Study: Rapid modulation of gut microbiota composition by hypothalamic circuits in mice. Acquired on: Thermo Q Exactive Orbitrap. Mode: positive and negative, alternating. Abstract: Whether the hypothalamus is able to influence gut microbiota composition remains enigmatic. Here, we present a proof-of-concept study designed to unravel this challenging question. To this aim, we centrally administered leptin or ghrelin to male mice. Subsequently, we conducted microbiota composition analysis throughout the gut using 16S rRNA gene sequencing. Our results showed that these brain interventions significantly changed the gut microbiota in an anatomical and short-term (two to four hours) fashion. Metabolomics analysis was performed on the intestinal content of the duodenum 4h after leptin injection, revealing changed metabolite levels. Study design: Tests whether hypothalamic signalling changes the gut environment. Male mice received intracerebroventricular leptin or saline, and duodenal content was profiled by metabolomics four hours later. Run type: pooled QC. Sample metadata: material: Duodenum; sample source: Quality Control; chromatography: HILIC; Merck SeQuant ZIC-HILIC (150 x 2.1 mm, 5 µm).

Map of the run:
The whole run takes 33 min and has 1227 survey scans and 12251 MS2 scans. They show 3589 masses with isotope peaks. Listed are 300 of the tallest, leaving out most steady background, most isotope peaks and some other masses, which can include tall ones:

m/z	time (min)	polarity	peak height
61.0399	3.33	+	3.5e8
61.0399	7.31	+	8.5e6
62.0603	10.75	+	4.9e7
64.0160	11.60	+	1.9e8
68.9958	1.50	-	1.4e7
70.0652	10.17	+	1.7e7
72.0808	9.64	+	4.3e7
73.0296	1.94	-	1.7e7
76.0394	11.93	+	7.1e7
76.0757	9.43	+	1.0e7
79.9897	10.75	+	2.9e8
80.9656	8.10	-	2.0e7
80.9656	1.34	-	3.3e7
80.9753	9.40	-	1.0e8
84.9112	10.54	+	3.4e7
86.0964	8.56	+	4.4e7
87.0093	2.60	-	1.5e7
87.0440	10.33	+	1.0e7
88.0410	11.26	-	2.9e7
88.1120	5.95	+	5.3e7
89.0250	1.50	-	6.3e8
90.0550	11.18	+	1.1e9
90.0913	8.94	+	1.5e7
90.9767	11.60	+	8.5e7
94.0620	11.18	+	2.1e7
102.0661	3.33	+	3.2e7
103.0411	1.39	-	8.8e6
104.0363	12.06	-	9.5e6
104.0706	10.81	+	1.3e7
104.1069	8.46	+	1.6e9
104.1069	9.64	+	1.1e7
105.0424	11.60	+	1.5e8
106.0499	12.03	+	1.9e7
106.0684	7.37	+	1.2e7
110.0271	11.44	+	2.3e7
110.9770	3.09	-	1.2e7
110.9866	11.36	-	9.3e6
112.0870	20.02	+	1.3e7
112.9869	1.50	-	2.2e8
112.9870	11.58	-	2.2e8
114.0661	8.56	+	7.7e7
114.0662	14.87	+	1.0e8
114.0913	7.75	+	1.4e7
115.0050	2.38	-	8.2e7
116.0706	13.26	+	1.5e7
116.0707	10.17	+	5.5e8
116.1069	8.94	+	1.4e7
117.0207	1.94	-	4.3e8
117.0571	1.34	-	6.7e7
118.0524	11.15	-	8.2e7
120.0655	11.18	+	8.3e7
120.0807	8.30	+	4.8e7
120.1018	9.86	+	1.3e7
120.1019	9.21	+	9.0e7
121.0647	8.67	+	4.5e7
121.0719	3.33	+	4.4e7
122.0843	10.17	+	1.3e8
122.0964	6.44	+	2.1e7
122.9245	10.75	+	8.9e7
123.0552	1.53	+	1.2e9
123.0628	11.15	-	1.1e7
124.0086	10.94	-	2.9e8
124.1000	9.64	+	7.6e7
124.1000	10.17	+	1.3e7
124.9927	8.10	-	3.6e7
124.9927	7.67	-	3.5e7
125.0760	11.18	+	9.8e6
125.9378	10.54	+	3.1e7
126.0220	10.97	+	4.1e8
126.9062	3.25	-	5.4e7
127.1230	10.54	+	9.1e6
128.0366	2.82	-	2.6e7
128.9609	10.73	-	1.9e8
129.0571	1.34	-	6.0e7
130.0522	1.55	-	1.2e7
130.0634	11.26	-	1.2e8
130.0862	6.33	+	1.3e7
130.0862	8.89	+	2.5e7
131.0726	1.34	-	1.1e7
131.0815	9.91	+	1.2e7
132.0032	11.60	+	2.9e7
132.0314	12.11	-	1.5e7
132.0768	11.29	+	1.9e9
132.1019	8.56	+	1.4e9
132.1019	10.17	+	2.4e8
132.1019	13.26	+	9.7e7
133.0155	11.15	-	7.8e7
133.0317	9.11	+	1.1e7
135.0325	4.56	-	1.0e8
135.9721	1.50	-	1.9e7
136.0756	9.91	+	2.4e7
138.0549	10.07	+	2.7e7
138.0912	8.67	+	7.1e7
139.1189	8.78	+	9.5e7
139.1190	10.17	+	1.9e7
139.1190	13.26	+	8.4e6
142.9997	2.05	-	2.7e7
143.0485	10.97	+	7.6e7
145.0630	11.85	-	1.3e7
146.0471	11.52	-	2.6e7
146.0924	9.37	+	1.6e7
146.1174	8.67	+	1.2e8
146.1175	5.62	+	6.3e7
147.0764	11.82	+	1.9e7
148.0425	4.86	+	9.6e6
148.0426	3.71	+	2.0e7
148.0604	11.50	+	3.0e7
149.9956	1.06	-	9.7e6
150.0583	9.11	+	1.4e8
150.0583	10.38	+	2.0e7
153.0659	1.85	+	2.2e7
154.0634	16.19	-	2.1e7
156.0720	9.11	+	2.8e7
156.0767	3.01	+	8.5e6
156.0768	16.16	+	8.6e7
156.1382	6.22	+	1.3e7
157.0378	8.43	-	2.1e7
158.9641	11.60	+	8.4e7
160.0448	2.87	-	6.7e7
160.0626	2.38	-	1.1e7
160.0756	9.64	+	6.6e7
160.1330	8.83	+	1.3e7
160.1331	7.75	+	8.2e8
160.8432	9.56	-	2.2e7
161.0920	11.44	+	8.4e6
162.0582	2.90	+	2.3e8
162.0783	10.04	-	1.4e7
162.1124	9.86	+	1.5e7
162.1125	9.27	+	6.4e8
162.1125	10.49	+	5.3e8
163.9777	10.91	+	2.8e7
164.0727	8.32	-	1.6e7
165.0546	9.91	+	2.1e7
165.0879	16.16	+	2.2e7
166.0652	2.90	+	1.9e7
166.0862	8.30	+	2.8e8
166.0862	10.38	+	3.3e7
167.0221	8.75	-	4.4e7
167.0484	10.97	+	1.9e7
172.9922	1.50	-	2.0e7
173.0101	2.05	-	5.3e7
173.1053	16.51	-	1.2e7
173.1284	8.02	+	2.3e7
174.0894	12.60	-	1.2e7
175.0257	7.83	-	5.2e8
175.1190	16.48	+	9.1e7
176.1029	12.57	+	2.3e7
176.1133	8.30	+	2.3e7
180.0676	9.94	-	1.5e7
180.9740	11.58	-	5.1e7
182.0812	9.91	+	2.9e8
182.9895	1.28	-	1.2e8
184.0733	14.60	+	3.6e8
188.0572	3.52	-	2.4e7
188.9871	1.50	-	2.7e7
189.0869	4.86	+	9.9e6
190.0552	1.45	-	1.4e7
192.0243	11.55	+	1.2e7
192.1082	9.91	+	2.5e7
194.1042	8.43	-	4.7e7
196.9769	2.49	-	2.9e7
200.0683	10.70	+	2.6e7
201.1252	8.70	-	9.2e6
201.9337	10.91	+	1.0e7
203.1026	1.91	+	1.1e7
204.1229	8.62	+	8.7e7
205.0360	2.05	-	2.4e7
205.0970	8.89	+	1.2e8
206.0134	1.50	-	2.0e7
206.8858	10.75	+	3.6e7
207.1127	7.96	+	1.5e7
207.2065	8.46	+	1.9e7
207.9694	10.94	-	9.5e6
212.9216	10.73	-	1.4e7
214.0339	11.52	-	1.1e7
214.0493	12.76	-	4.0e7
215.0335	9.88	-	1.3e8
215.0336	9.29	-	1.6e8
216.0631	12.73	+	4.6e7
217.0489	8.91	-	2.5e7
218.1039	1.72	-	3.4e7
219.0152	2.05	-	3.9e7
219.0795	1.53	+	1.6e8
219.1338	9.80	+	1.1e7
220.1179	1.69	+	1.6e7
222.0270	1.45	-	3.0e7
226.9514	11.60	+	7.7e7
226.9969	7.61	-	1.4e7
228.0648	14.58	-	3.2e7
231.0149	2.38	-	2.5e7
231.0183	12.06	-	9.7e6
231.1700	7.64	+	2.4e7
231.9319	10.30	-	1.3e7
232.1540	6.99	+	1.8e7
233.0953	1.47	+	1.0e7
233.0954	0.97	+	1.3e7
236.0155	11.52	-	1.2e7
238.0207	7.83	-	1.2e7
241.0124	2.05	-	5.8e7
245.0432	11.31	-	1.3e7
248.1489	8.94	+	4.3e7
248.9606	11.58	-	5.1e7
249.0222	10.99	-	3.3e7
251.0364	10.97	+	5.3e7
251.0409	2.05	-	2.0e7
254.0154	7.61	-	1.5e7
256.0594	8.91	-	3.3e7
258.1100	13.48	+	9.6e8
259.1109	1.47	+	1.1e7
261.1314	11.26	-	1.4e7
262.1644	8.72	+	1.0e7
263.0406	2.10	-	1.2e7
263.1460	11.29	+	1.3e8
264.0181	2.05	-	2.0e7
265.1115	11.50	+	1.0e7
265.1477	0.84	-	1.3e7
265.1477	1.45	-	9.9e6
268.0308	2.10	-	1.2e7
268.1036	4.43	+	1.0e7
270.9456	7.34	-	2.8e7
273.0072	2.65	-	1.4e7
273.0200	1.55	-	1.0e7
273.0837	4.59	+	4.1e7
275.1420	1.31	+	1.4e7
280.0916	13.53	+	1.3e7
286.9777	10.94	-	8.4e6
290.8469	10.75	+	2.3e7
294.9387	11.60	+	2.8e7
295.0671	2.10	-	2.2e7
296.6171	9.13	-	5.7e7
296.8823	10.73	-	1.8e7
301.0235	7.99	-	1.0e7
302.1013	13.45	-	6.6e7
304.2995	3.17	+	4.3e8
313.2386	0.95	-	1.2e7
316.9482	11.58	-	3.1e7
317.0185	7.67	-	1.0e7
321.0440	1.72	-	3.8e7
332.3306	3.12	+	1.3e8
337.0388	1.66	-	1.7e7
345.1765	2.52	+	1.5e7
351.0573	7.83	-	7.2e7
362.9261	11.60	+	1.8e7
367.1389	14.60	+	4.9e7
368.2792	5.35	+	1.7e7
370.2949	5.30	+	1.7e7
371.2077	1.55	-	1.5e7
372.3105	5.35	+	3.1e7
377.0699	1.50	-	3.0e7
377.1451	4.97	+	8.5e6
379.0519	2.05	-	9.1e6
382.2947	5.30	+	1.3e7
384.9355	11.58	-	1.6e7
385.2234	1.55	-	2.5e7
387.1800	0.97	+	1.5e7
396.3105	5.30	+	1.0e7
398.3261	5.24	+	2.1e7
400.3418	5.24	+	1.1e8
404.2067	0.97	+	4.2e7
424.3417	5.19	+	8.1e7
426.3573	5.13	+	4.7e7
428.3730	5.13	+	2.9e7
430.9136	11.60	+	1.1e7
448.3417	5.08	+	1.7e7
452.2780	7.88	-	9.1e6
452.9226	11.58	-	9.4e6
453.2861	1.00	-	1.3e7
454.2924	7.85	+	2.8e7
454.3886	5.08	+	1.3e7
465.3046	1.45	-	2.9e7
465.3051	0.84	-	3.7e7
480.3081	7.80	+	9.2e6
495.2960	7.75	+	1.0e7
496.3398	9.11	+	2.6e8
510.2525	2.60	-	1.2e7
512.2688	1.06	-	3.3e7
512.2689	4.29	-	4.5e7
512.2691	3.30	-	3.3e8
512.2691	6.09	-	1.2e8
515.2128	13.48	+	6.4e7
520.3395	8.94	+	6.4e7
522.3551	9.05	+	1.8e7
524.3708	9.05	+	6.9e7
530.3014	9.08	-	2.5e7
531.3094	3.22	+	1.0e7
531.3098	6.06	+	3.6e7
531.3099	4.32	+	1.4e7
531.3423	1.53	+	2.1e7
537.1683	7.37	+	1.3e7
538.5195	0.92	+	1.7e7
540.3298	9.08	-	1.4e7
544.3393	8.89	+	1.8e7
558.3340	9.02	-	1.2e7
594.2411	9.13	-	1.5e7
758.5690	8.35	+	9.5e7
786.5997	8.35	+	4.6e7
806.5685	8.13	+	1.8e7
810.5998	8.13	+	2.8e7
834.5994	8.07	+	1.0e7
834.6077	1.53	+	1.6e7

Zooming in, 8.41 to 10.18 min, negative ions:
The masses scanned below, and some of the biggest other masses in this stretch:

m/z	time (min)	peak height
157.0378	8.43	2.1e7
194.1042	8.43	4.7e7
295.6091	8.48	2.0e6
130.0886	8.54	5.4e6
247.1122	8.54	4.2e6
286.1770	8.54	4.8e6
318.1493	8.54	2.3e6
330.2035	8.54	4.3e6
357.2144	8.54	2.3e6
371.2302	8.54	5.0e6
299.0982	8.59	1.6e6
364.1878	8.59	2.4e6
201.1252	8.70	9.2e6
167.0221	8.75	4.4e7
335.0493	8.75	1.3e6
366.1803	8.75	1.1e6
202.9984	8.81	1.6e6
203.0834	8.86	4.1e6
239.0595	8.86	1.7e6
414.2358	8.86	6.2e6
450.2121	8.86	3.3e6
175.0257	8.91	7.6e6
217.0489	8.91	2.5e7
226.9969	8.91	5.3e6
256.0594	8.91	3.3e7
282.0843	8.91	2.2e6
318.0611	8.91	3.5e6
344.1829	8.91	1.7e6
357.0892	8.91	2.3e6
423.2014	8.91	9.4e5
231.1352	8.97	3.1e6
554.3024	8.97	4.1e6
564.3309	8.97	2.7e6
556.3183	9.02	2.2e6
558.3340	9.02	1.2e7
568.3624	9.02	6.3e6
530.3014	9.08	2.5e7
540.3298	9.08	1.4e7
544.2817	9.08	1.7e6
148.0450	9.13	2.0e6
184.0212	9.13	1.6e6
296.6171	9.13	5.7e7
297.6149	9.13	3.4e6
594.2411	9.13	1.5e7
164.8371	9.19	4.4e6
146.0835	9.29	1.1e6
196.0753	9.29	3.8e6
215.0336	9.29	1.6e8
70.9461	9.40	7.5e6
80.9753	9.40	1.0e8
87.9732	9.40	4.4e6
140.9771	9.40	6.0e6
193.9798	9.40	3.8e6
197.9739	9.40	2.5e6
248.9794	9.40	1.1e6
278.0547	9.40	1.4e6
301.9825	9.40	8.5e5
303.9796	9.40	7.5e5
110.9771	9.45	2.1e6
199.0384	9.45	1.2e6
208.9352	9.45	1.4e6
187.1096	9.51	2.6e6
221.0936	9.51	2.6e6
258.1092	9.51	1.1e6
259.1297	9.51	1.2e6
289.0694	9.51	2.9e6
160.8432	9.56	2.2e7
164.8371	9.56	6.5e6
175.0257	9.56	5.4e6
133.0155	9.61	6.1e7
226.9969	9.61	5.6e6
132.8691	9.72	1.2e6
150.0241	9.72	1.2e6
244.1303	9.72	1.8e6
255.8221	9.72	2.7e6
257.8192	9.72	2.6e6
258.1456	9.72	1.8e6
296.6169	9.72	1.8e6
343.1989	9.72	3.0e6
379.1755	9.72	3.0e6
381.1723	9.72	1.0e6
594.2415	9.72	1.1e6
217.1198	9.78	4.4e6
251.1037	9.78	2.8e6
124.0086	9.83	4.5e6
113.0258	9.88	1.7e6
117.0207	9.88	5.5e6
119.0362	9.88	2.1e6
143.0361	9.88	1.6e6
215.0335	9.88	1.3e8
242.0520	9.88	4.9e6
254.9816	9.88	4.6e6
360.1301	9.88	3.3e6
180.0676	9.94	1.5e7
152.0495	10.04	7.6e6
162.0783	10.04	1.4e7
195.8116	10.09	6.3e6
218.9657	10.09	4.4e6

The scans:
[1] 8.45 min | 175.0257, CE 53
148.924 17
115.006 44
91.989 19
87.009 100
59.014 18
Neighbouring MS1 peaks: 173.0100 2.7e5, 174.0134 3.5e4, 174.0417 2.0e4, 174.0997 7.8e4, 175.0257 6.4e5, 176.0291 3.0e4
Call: The ion at 87.009 would be the monomer if this is a proton-bound dimer. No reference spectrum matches. No formula scored well. Mass differences fit C2H4O2 to 115.006. Fragments with one fitting formula: 59.014 C2H3O2-.

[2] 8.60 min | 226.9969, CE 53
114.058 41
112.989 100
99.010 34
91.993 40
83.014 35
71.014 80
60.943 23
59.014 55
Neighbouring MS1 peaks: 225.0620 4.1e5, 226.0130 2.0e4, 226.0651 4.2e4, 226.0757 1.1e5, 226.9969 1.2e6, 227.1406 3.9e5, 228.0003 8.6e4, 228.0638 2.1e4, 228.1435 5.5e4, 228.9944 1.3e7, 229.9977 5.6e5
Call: Likely magnesium adduct ion: MgC8H8O4Cl-. Confidence 0.55.

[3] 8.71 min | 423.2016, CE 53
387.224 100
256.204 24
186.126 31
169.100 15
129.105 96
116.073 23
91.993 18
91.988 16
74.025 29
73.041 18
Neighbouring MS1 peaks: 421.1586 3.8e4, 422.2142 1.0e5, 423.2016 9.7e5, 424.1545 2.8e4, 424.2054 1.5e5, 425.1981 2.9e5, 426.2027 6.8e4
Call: Fragment formulas: 387.224 C17H31N4O6-, 74.025 C2H4NO2-, 73.041 C2H5N2O-. C17H32ClN4O6-; most likely C17H32N4O6 as [M+Cl]-. No structure assigned. Confidence 0.93.

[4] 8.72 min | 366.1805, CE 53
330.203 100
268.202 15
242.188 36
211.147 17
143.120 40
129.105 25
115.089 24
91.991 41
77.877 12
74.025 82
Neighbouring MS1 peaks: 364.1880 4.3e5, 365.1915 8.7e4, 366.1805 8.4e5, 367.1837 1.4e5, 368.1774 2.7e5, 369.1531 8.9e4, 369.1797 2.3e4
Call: Assigned ions: 330.203 C15H28N3O5-, 242.188 C12H24N3O2-, 91.991 C2H3ClNO-, 74.025 C2H4NO2-. C15H29ClN3O5-; most likely C15H29N3O5 as [M+Cl]-. No structure assigned. Confidence 0.96.
Possible structures for C15H29N3O5 [M+Cl]- (probability): Val-Leu-Thr, CC(C)CC(NC(=O)C(N)C(C)C)C(=O)NC(C(=O)O)C(C)O 11%; Val-Ile-Thr, CCC(C)C(NC(=O)C(N)C(C)C)C(=O)NC(C(=O)O)C(C)O 9%; other 80%

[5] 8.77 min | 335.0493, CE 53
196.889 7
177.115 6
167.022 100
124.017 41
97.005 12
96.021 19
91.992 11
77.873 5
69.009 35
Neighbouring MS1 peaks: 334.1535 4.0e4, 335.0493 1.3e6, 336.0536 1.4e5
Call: Assigned ions: 97.005 C3HN2O2-, 69.009 C2HN2O-. The ion is C10H7N8O6-. Confidence 0.95.

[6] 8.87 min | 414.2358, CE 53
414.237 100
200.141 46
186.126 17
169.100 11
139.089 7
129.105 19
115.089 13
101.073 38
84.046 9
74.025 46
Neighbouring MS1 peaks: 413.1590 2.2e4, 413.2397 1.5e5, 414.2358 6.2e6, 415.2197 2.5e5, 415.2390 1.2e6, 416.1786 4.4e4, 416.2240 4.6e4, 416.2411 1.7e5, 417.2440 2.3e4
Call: Assigned product ions: 200.141 C9H18N3O2-, 74.025 C2H4NO2-. C18H32N5O6-; most likely C18H33N5O6 as [M-H]-. No structure assigned. Confidence 0.95. Likely class: Polypeptides.
Possible structures for C18H33N5O6 [M-H]- (probability): CCC(C)C(N)C(=O)NCC(=O)NC(C(=O)NC(C)C(=O)NCC(=O)O)C(C)C 15%; CC(NC(=O)C(N)C(C)C)C(=O)NC(C(=O)NC(C)C(=O)NCC(=O)O)C(C)C 7%; CC(C)CC(N)C(=O)NCC(=O)NC(C(=O)NC(C)C(=O)NCC(=O)O)C(C)C (in silico) 3%; other 75%

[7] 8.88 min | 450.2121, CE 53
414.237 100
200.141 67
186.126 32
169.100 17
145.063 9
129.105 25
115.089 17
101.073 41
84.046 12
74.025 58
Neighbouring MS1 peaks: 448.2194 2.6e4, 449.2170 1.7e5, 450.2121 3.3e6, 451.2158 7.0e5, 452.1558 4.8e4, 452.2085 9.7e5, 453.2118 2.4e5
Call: Comes out with scan 6, and together they fit one molecule, C18H33N5O6, as [M-H]- there and [M+Cl]- here. That would make the ion C18H33ClN5O6-.
Possible structures for C18H33N5O6 [M+Cl]- (probability): CCC(C)C(N)C(=O)NCC(=O)NC(C(=O)NC(C)C(=O)NCC(=O)O)C(C)C 10%; CC(C)CC(N)C(=O)NCC(=O)NC(C(=O)NC(C)C(=O)NCC(=O)O)C(C)C (in silico) 8%; other 82%

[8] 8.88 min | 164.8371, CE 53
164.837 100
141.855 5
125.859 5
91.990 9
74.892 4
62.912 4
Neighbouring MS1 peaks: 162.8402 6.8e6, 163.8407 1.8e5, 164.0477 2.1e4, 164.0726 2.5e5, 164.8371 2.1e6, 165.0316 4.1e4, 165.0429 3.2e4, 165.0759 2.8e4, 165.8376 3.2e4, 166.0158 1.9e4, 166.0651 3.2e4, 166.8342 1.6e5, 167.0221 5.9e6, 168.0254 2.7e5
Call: Reads as inorganic or metal-containing ion. Confidence 0.65.

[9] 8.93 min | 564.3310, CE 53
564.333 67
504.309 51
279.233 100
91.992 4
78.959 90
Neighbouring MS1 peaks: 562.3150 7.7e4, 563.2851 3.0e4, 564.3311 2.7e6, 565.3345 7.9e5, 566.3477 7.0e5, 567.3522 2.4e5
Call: Fragment formulas: 504.309 C25H47NO7P-, 279.233 C18H31O2-, 78.959 O3P-. lysophosphatidylcholine; LPC 18:2; C26H50NO7P; [M+HCOO]-.

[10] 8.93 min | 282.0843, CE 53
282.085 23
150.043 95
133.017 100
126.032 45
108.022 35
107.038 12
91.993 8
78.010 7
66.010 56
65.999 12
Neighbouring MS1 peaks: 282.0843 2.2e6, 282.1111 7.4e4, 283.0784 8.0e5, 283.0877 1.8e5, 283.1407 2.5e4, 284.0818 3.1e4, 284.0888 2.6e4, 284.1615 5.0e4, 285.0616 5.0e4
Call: Fragments: 78.010 C3N3-, 65.999 C3NO-. [M-H]-, C10H13N5O5, Nc1nc(=O)c2ncn(C3OC(CO)C(O)C3O)c2[nH]1, Guanosine [level 2]

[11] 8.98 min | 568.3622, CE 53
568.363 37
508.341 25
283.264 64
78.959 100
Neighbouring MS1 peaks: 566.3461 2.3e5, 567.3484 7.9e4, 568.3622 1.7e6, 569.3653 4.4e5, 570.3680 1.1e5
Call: Fragment formulas: 508.341 C25H51NO7P-, 283.264 C18H35O2-, 78.959 O3P-. Fragments are those of a lysophosphatidylcholine. Mass fits LPC 18:0, C26H54NO7P, as [M+HCOO]-.

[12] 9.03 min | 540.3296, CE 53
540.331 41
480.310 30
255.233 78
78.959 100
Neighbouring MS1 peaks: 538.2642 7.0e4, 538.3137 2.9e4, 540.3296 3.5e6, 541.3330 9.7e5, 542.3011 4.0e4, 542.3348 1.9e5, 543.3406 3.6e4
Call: Peaks explained: 255.233 C16H31O2-, 78.959 O3P-. LPC 16:0, C24H50NO7P, [M+HCOO]-; lysophosphatidylcholine by its class-specific fragments.

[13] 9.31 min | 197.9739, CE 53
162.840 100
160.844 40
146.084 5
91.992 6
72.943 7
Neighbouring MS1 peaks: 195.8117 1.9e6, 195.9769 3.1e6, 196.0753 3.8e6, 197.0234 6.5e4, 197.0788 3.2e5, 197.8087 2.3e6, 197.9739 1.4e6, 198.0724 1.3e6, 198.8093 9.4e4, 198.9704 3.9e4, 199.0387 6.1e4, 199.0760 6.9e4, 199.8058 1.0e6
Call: Reads as inorganic or metal-containing ion. Confidence 0.80. The spectrum may be mixed.

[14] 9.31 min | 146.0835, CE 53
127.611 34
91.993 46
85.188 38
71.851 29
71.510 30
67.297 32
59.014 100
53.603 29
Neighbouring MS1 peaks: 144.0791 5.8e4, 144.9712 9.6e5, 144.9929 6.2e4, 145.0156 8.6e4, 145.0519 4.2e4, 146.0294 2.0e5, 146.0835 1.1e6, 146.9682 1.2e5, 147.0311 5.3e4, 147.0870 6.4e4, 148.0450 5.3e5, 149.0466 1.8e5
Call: Tentative composition C6H12NO3-. Some main peaks are unassigned, so the spectrum may be mixed.

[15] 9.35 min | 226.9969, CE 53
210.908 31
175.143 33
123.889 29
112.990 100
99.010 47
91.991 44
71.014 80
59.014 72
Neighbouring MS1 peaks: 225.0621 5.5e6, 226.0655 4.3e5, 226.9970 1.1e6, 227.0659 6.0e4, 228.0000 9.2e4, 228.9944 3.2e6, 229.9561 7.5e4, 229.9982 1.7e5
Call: Likely magnesium adduct ion: MgC8H8O4Cl-. Confidence 0.55.

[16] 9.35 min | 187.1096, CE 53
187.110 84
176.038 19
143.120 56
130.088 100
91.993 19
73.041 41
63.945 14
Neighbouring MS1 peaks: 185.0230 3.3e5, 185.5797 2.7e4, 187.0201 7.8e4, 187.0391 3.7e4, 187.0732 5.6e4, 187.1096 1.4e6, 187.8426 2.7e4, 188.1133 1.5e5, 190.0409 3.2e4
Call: Assigned ions: 130.088 C6H12NO2-, 73.041 C2H5N2O-. C8H15N2O3-; most likely C8H16N2O3 as [M-H]-. No structure assigned. Confidence 0.90.
Possible structures for C8H16N2O3 [M-H]- (probability): Gly-Leu, CC(C)CC(NC(=O)CN)C(=O)O 26%; other 74%

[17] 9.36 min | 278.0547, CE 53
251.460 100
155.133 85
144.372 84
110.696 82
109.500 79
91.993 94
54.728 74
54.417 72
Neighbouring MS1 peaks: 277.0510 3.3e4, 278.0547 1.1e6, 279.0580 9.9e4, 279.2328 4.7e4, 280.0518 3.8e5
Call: Tentative composition C8H13N3O6P-. A better scan would help confirm this. Some main peaks are unassigned, so the spectrum may be mixed.

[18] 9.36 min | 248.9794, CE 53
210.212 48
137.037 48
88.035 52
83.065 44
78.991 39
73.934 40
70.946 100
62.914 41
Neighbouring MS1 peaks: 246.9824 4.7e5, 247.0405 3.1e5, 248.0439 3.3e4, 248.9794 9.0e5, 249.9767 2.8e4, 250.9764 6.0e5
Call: Reads as inorganic or metal-containing ion. A better scan would help confirm this. Confidence 0.78.

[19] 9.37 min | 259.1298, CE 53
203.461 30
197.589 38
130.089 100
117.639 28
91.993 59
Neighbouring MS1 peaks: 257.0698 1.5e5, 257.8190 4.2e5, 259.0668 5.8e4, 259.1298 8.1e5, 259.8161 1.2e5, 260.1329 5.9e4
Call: The ion is C11H19N2O5-. A better scan would help confirm this. Some main peaks are unassigned, so the spectrum may be mixed.

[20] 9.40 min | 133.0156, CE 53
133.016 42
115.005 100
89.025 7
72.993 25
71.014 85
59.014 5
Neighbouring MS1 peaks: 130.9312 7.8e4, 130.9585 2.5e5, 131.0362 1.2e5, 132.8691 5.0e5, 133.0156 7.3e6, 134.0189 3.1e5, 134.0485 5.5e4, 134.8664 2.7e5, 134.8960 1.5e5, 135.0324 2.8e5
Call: Tentative composition C5HN4O-. A better scan would help confirm this.

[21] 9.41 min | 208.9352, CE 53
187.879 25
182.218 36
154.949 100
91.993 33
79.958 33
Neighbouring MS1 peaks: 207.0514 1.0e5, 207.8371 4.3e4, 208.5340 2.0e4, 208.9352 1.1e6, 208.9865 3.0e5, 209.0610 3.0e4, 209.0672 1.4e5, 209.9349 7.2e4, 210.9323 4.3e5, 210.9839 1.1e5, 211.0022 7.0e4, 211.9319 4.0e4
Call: Reads as inorganic or metal-containing ion. Confidence 0.65.

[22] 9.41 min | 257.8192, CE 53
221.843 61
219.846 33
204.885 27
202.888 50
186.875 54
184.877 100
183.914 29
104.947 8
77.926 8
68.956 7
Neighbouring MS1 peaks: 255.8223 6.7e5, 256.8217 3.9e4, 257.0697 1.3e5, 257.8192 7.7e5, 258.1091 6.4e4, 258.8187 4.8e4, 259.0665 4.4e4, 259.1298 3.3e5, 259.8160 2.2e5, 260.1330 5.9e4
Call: Reads as inorganic or metal-containing ion. Confidence 0.80.

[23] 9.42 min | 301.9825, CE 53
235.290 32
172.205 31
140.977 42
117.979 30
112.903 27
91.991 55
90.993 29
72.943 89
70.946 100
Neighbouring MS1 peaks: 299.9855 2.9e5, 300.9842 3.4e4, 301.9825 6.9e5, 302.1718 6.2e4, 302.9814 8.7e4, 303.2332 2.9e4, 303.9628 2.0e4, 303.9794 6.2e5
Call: Reads as inorganic or metal-containing ion. A better scan would help confirm this. Confidence 0.78.

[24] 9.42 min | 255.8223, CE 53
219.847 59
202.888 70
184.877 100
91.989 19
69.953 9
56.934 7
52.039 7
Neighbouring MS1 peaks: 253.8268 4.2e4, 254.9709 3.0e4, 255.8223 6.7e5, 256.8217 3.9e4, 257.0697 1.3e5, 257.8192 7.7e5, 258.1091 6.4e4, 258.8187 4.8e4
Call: Reads as inorganic or metal-containing ion. Confidence 0.80.

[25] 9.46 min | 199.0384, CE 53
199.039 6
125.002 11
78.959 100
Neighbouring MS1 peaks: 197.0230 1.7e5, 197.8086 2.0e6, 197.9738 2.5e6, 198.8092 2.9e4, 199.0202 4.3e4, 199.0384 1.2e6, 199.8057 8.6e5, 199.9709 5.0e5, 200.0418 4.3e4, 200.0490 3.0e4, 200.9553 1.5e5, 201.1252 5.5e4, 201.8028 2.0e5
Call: Reads as inorganic or metal-containing ion. A better scan would help confirm this. Confidence 0.78.

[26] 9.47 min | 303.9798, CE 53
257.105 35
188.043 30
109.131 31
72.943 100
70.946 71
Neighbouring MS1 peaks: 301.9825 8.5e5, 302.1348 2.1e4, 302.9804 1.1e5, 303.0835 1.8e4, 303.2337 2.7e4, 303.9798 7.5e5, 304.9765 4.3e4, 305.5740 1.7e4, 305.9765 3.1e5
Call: Reads as inorganic or metal-containing ion. A better scan would help confirm this. Confidence 0.78.

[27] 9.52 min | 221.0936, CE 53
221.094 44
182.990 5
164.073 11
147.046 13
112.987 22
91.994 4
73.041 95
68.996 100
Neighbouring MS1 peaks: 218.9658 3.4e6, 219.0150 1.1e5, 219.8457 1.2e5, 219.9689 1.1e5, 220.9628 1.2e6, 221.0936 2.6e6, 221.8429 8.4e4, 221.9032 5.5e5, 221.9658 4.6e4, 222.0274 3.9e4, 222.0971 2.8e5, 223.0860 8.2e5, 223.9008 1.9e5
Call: Tentative composition C11H13N2O3-.

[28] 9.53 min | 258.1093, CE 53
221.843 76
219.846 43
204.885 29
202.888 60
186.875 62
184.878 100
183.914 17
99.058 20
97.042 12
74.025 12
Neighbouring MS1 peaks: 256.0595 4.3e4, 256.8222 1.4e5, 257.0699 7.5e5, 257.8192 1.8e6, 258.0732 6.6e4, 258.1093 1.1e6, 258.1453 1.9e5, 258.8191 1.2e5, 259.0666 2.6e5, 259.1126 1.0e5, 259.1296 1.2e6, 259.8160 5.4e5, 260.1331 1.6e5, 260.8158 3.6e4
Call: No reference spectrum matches. No formula scored well. Fragments with one fitting formula: 74.025 C2H4NO2-. The spectrum may be mixed.

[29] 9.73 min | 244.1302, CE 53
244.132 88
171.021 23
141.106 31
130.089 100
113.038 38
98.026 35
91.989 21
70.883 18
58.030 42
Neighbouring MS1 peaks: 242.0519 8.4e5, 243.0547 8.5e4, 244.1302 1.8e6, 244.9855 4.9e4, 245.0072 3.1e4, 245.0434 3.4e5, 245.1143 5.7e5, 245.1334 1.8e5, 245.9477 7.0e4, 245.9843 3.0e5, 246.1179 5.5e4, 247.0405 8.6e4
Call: The ion is C10H18N3O4-.

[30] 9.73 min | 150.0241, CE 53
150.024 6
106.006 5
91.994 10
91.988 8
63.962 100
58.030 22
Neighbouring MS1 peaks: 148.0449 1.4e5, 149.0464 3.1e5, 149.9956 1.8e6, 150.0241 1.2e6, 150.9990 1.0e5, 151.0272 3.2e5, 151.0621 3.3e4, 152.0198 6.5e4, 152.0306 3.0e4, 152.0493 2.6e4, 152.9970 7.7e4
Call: Reads as inorganic or metal-containing ion. Confidence 0.80. The spectrum may be mixed.

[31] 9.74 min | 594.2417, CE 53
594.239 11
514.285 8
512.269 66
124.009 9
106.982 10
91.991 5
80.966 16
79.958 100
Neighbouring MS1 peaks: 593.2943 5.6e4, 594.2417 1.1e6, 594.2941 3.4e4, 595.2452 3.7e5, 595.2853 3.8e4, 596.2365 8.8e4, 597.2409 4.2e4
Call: Assigned product ions: 514.285 C26H44NO7S-, 512.269 C26H42NO7S-, 80.966 HO3S-. Tentative composition C26H44NO10S2-. Confidence 0.64.
Possible structures for C26H45NO10S2 [M-H]- (probability): 3-Sulfocholyltaurine, CC(CCC(=O)NCCS(=O)(=O)O)C1CCC2C3C(O)CC4CC(OS(=O)(=O)O)CCC4(C)C3CC(O)C12C 6%; CC(CCC(=O)NCCS(=O)(=O)O)C1CCC2C3C(OS(=O)(=O)O)C(O)C4CC(O)CCC4(C)C3CCC12C 4%; CC(CCC(=O)C(CN)S(=O)(=O)O)C1CCC2C3C(O)CC4CC(O)CC(S(=O)(=O)O)C4(C)C3CC(O)C12C 4%; other 86%

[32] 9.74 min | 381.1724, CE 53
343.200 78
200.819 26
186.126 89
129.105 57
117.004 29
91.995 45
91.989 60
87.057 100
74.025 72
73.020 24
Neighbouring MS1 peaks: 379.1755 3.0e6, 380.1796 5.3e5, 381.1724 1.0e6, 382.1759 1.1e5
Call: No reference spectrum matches. No formula scored well. Fragments with one fitting formula: 74.025 C2H4NO2-. Often a marker: 74.025 (glycinate); isomers are possible.

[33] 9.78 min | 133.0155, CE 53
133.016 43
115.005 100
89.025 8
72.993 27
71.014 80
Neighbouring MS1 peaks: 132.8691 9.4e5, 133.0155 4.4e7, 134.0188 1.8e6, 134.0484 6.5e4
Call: Tentative composition C5HN4O-. A better scan would help confirm this.

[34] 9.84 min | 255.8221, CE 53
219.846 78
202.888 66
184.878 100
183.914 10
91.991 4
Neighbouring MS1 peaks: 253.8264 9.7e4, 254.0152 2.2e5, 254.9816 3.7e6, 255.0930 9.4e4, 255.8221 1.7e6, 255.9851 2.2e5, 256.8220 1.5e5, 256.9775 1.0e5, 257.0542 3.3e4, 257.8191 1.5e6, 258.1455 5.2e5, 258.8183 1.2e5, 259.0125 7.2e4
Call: Reads as inorganic or metal-containing ion. Confidence 0.80.

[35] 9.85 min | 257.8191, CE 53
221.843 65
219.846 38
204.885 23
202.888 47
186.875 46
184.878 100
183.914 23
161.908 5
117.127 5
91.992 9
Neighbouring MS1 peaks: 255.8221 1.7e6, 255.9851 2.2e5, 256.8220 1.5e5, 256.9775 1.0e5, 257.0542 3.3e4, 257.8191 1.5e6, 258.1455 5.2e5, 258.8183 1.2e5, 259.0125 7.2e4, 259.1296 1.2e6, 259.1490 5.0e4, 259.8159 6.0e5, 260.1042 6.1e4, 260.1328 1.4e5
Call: Reads as inorganic or metal-containing ion. Confidence 0.80.

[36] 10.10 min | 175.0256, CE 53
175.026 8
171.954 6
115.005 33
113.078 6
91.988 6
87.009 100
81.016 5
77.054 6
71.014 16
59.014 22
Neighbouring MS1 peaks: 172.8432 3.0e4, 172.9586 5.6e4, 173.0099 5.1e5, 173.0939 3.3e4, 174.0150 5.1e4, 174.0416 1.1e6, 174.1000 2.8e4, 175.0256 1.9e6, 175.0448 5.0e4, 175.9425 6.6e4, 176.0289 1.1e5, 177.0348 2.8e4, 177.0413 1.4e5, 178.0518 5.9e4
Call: Tentative composition C7H3N4O2-. Possibly formed in the source. Some main peaks are unassigned, so the spectrum may be mixed.

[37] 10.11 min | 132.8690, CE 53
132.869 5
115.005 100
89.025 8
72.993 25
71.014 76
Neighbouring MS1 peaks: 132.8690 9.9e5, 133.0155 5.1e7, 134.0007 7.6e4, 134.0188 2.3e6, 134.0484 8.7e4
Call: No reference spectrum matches. No formula scored well. The spectrum may be mixed.

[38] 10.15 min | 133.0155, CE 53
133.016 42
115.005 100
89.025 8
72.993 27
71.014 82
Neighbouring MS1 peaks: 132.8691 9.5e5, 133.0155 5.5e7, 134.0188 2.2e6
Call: Tentative composition C5HN4O-. A better scan would help confirm this.

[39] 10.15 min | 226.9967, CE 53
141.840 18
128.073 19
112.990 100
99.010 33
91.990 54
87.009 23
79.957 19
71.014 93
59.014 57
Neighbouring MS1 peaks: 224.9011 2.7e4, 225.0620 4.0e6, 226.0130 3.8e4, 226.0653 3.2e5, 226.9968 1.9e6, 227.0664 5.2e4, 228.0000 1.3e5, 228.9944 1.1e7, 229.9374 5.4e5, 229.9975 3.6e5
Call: Likely magnesium adduct ion: MgC8H8O4Cl-. Confidence 0.55.

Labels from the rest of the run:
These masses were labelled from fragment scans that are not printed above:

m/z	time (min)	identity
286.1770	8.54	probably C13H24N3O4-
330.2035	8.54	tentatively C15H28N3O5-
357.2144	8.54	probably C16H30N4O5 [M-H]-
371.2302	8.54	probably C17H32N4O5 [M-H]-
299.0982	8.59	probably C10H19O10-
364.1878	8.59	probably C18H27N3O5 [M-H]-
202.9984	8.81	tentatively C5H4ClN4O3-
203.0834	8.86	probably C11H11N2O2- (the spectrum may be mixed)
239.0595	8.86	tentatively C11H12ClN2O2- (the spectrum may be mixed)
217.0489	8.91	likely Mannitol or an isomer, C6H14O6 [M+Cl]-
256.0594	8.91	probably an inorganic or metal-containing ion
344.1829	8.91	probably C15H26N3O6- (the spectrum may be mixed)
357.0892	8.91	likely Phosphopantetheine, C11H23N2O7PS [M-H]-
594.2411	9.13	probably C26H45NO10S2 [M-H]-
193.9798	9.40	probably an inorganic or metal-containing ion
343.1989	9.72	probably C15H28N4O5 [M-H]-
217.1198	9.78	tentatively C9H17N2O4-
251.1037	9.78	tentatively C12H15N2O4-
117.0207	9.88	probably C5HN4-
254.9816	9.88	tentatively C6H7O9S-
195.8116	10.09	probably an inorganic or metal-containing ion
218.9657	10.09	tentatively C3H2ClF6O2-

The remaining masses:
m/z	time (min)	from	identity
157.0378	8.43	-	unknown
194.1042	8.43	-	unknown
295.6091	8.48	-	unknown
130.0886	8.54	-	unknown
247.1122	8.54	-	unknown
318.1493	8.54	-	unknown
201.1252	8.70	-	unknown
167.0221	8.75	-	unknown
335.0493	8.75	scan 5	C10H7N8O6-
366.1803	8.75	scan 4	probably C15H29N3O5 [M+Cl]-
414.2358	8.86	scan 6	probably C18H33N5O6 [M-H]-
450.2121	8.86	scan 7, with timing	probably [M+Cl]- of the molecule that gives 414.2358 (C18H33N5O6)
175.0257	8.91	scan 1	unknown
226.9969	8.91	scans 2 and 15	probably a magnesium adduct ion
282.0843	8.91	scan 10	putatively Guanosine, C10H13N5O5 [M-H]-
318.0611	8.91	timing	probably [M+Cl]- of the molecule that gives 282.0843 (putatively Guanosine)
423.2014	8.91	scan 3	probably C17H32N4O6 [M+Cl]-
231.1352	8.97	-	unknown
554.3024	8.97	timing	probably [M+Cl]- of the molecule that gives 564.3309 (LPC 18:2)
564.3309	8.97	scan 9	LPC 18:2, C26H50NO7P [M+HCOO]-
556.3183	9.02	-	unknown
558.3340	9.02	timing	probably [M+Cl]- of the molecule that gives 568.3624 (LPC 18:0)
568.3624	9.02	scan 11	LPC 18:0, C26H54NO7P [M+HCOO]-
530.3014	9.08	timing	probably [M+Cl]- of the molecule that gives 540.3298 (LPC 16:0)
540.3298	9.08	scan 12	LPC 16:0, C24H50NO7P [M+HCOO]-
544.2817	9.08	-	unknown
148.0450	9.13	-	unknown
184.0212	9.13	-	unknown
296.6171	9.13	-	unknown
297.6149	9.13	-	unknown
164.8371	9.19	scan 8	probably an inorganic or metal-containing ion
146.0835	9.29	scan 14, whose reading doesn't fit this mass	unknown
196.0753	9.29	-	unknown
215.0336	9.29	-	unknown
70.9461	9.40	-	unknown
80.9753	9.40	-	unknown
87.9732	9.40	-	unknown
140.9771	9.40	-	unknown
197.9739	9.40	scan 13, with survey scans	probably an isotope peak of 195.9768
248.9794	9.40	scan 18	probably an inorganic or metal-containing ion
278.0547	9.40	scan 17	tentatively C8H13N3O6P- (the spectrum may be mixed)
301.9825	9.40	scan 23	probably an inorganic or metal-containing ion
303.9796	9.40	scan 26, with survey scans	probably an isotope peak of 301.9825
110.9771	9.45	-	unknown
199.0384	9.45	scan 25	probably an inorganic or metal-containing ion
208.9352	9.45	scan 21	probably an inorganic or metal-containing ion
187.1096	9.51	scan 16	probably C8H16N2O3 [M-H]-
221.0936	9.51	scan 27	tentatively C11H13N2O3-
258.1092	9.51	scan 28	unknown
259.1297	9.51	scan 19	probably C11H19N2O5- (the spectrum may be mixed)
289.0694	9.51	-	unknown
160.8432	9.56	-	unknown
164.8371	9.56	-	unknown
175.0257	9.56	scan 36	tentatively C7H3N4O2- (the spectrum may be mixed)
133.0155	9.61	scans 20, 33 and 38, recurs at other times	tentatively C5HN4O- (perhaps background, or a peak's tail)
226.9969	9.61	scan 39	probably a magnesium adduct ion
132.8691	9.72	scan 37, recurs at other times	unknown (perhaps background, or a peak's tail)
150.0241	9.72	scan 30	probably an inorganic or metal-containing ion
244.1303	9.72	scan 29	probably C10H18N3O4-
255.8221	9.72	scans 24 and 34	probably an inorganic or metal-containing ion
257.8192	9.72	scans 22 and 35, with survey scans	probably an isotope peak of 255.8221
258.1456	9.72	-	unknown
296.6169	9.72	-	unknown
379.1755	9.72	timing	probably [M+Cl]- of the molecule that gives 343.1989 (C15H28N4O5)
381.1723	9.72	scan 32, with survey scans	probably an isotope peak of 379.1755
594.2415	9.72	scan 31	tentatively C26H44NO10S2-
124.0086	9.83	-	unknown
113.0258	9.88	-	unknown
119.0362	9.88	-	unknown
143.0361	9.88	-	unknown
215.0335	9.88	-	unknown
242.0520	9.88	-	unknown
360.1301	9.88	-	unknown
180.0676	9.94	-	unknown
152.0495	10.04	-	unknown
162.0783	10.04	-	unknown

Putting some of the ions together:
- At 8.86 min, 2 masses probably come from one molecule, C18H33N5O6: 414.2358 [M-H]- and 450.2121 [M+Cl]-.
- At 8.91 min, 2 masses probably come from one molecule, putatively Guanosine (C10H13N5O5): 282.0843 [M-H]- and 318.0611 [M+Cl]-.
- At 8.97 min, 2 masses probably come from one molecule, LPC 18:2 (C26H50NO7P): 564.3309 [M+HCOO]- and 554.3024 [M+Cl]-.
- At 9.02 min, 2 masses probably come from one molecule, LPC 18:0 (C26H54NO7P): 568.3624 [M+HCOO]- and 558.3340 [M+Cl]-.
- At 9.08 min, 2 masses probably come from one molecule, LPC 16:0 (C24H50NO7P): 540.3298 [M+HCOO]- and 530.3014 [M+Cl]-.
- At 9.72 min, 2 masses probably come from one molecule, C15H28N4O5: 343.1989 [M-H]- and 379.1755 [M+Cl]-.